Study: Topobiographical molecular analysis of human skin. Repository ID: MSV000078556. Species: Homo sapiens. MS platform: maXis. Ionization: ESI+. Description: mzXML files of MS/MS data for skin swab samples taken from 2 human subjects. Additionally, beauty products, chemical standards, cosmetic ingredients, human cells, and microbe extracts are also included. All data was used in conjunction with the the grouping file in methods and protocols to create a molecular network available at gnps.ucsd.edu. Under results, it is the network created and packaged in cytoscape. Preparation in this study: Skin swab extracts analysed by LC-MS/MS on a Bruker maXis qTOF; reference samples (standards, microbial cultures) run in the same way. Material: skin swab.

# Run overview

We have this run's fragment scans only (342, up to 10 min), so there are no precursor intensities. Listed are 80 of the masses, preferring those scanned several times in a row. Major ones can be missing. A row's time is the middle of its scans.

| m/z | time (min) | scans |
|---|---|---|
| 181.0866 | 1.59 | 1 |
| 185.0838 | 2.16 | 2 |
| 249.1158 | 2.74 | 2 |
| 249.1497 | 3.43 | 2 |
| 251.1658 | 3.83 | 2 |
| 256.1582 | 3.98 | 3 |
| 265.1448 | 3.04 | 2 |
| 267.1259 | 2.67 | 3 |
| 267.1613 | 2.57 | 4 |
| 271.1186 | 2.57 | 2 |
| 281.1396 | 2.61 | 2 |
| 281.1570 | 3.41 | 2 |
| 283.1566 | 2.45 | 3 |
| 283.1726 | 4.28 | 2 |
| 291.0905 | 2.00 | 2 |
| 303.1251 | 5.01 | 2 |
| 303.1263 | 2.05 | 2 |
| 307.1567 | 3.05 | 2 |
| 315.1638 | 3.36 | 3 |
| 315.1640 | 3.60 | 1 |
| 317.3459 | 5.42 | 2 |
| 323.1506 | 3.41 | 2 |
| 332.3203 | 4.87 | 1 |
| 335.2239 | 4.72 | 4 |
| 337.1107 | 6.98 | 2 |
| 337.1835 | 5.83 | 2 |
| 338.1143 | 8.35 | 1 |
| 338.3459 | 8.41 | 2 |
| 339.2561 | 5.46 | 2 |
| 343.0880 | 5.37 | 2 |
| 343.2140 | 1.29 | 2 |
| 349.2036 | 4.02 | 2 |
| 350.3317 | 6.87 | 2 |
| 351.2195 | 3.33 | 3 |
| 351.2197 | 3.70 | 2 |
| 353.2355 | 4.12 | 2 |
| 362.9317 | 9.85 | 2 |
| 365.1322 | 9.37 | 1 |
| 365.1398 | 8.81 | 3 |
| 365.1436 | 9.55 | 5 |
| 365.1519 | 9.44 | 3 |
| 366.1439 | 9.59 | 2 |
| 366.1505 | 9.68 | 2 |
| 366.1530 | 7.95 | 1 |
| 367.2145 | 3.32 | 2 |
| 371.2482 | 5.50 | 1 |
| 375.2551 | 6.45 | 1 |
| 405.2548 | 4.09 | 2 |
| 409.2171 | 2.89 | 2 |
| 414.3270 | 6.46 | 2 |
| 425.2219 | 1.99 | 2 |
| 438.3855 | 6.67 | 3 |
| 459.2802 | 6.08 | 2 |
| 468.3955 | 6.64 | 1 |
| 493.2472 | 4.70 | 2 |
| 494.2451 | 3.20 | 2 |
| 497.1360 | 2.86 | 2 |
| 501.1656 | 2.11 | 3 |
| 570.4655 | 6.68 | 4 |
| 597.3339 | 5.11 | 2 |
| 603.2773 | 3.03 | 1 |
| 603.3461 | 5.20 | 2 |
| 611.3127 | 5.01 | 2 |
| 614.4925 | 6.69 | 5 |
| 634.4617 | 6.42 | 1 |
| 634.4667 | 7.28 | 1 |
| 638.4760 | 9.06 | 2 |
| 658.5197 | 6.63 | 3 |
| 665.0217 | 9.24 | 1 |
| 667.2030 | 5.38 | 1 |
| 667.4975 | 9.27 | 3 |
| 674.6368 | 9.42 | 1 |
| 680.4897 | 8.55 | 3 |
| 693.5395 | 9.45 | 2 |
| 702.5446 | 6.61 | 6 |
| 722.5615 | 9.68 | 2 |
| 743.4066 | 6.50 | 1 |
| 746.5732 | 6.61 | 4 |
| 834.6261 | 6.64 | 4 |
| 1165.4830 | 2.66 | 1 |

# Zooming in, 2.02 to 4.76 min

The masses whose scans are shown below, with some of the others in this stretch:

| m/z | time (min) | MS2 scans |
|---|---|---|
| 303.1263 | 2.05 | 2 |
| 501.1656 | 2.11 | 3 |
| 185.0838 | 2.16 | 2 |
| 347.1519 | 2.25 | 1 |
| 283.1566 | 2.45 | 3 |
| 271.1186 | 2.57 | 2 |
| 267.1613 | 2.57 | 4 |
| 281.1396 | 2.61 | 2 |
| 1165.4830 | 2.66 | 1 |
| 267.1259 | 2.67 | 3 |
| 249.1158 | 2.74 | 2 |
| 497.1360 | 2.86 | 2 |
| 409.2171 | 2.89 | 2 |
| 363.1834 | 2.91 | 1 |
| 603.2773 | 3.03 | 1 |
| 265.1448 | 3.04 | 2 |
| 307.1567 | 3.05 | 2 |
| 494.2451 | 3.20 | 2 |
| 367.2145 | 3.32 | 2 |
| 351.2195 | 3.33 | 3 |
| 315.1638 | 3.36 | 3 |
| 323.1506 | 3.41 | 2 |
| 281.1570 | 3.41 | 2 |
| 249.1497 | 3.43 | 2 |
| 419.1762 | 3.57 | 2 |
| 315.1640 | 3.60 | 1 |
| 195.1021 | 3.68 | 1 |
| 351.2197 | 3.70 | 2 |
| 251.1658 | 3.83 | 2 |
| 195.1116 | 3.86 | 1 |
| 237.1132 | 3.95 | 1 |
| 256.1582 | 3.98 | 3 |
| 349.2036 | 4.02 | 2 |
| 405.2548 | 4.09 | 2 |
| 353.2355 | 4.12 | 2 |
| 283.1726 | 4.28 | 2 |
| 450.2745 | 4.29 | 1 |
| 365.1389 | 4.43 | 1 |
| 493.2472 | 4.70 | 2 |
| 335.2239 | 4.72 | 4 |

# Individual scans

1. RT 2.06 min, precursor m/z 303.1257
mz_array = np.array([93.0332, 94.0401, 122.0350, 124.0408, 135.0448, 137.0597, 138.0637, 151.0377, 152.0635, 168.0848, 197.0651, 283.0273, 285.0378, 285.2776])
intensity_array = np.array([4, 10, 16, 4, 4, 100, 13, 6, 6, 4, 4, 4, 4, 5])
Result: C17H19O5+; most likely C17H18O5 as [M+H]+. No structure assigned.
Peaks: m/z 151.0377 C8H7O3+; m/z 137.0597 C8H9O2+; m/z 93.0332 C6H5O+

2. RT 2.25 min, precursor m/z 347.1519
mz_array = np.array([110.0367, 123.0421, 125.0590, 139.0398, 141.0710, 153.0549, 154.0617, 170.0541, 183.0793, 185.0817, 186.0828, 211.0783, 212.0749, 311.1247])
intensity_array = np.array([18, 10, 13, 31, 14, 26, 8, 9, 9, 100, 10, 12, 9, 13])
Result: Tentative composition C19H23O6+. This scan alone may not settle the call.
Peaks: m/z 311.1247 C19H19O4+; m/z 185.0817 C9H13O4+; m/z 183.0793 C13H11O+; m/z 153.0549 C8H9O3+; m/z 141.0710 C11H9+; m/z 139.0398 C7H7O3+; m/z 125.0590 C7H9O2+; m/z 123.0421 C7H7O2+

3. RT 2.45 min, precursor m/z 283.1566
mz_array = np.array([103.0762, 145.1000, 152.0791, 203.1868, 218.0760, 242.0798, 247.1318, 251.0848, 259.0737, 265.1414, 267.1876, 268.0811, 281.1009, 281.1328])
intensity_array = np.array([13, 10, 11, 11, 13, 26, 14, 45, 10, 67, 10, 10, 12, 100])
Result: Tentative composition C15H23O5+. This scan alone may not settle the call.

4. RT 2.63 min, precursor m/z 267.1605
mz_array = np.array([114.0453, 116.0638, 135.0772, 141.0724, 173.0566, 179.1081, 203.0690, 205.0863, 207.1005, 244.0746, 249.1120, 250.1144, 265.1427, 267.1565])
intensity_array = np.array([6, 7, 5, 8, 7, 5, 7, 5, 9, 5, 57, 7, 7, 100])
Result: Tentative composition C15H23O4+. This scan alone may not settle the call.

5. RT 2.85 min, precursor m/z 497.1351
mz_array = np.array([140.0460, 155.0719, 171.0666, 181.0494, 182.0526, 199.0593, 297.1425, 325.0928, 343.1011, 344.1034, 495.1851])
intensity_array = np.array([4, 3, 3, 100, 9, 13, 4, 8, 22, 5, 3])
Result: C22H25O13+; most likely C22H24O13 as [M+H]+. No structure assigned. Likely class: Tannins.
Peaks: m/z 343.1011 C15H19O9+; m/z 325.0928 C15H17O8+; m/z 199.0593 C9H11O5+; m/z 181.0494 C9H9O4+
Ranked candidates for C22H24O13 [M+H]+: COc1cc(C(=O)OCC2OC(Oc3ccc(O)c(C(=O)O)c3)C(O)C(O)C2O)cc(OC)c1O: 24%; other: 76%

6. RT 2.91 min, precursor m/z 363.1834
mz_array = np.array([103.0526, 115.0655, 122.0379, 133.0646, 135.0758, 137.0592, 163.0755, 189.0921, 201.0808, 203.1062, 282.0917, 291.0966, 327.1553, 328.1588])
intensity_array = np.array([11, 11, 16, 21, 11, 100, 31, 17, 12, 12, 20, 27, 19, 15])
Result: Tentatively Secoisolariciresinol, COc1cc(CC(CO)C(CO)Cc2ccc(O)c(OC)c2)ccc1O or a related isomer (C20H26O6, [M+H]+).
Peaks: m/z 327.1553 C20H23O4+; m/z 203.1062 C13H15O2+; m/z 189.0921 C12H13O2+; m/z 163.0755 C10H11O2+; m/z 137.0592 C8H9O2+; m/z 133.0646 C9H9O+; m/z 103.0526 C8H7+
Ranked candidates for C20H26O6 [M+H]+: Secoisolariciresinol, COc1cc(CC(CO)C(CO)Cc2ccc(O)c(OC)c2)ccc1O: 35%; Tetrahydrodehydrodiconiferyl alcohol, COc1cc(CC(CO)c2cc(CCCO)cc(OC)c2O)ccc1O: 7%; COc1cc(CC(CO)C(CO)Cc2ccc(O)c(CO)c2)ccc1O: 4%; Ligraminol E, COc1cc(CC(CO)Oc2ccc(CCCO)cc2OC)ccc1O: 3%; other: 51%

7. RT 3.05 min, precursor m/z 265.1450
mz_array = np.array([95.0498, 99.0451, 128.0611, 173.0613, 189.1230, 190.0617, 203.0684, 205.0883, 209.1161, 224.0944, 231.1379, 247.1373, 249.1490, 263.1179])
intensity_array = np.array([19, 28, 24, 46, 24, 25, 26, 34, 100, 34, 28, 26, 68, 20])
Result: Tentative composition C15H21O4+.

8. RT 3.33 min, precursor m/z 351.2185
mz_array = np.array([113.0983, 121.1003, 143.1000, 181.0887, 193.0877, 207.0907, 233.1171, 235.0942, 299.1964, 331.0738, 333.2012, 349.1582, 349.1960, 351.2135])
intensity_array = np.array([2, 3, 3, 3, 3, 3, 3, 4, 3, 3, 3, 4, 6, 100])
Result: Tentative composition C20H31O5+. This scan alone may not settle the call.

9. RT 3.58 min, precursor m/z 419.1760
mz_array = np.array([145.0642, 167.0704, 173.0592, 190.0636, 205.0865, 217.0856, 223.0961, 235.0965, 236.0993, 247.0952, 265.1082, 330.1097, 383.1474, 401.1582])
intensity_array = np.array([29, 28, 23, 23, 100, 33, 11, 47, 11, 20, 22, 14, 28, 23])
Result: Reads as metal adduct ion.

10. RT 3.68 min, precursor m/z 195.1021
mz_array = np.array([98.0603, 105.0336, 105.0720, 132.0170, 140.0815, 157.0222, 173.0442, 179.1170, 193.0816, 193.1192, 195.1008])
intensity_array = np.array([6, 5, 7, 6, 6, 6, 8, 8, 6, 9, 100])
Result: Tentative composition C11H15O3+. This scan alone may not settle the call.

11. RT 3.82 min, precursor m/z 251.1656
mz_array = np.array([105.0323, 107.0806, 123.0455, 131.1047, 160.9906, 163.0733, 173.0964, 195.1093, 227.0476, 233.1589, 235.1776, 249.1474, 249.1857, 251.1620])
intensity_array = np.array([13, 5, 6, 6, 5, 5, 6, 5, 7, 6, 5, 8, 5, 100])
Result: Tentative composition C15H23O3+. This scan alone may not settle the call.

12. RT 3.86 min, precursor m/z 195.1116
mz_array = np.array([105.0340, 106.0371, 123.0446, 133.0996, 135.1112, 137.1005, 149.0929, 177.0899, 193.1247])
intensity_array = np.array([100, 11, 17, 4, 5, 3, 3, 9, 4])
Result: C10H15N2O2+; most likely C10H14N2O2 as [M+H]+. No structure assigned.
Peaks: m/z 123.0446 C7H7O2+; m/z 105.0340 C7H5O+

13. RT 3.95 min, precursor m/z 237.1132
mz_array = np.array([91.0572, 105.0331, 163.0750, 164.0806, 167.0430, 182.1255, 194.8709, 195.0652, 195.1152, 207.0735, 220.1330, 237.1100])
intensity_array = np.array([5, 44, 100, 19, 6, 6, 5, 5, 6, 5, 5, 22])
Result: Tentative composition C13H17O4+. This scan alone may not settle the call.
Peaks: m/z 237.1100 C13H17O4+ precursor; m/z 195.0652 C10H11O4+; m/z 163.0750 C10H11O2+; m/z 105.0331 C7H5O+

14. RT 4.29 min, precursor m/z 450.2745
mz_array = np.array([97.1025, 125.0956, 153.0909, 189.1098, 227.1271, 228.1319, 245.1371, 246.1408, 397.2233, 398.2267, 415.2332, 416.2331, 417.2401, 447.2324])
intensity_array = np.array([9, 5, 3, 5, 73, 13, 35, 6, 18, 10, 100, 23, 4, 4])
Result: Tentative composition C21H40NO9+.
Peaks: m/z 415.2332 C21H35O8+; m/z 397.2233 C21H33O7+; m/z 245.1371 C12H21O5+; m/z 227.1271 C12H19O4+; m/z 189.1098 C9H17O4+; m/z 125.0956 C8H13O+; m/z 97.1025 C7H13+

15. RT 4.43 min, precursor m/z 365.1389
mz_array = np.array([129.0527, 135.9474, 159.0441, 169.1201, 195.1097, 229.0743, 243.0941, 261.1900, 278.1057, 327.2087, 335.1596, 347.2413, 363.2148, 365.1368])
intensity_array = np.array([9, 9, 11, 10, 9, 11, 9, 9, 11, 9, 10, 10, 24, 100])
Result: Tentative composition C20H22NaO5+. This ion alone may not settle the call.

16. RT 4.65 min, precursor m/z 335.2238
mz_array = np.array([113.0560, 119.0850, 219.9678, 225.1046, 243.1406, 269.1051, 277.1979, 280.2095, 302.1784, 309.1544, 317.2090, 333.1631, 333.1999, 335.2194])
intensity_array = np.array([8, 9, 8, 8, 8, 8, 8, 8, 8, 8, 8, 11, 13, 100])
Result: Tentative composition C20H31O4+. This scan alone may not settle the call.

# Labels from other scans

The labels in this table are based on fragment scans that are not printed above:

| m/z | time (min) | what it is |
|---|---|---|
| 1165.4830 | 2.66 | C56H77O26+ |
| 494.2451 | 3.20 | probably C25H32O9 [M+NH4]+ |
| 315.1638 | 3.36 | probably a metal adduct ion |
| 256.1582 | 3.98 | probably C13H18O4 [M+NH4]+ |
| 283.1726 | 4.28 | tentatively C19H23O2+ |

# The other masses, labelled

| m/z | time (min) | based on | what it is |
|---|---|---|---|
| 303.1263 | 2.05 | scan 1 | probably C17H18O5 [M+H]+ |
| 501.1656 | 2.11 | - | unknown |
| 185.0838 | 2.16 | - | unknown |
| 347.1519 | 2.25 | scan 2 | tentatively C19H23O6+ |
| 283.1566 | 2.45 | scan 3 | tentatively C15H23O5+ |
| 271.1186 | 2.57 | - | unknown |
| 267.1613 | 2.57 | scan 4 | tentatively C15H23O4+ |
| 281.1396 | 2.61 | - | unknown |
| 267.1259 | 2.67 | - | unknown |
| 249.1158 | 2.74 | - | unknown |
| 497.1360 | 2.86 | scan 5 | probably C22H24O13 [M+H]+ |
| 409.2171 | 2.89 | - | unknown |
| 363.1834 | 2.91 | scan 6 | tentatively Secoisolariciresinol or an isomer, C20H26O6 [M+H]+ |
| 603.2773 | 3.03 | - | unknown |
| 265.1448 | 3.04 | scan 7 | tentatively C15H21O4+ |
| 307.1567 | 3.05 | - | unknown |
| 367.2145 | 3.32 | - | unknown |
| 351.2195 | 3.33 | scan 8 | tentatively C20H31O5+ |
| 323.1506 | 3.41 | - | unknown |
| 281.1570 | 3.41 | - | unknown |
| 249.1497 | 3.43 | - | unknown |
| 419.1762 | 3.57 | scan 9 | probably a metal adduct ion |
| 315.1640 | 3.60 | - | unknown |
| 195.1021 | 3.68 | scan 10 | tentatively C11H15O3+ |
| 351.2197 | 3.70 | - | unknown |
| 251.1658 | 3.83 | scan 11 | tentatively C15H23O3+ |
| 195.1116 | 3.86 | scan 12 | probably C10H14N2O2 [M+H]+ |
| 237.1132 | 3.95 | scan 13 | tentatively C13H17O4+ |
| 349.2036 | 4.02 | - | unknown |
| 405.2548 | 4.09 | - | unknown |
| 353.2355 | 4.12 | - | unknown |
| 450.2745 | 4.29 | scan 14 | tentatively C21H40NO9+ |
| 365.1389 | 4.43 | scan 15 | tentatively C20H22NaO5+ |
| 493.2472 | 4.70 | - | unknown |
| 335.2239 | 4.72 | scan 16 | tentatively C20H31O4+ |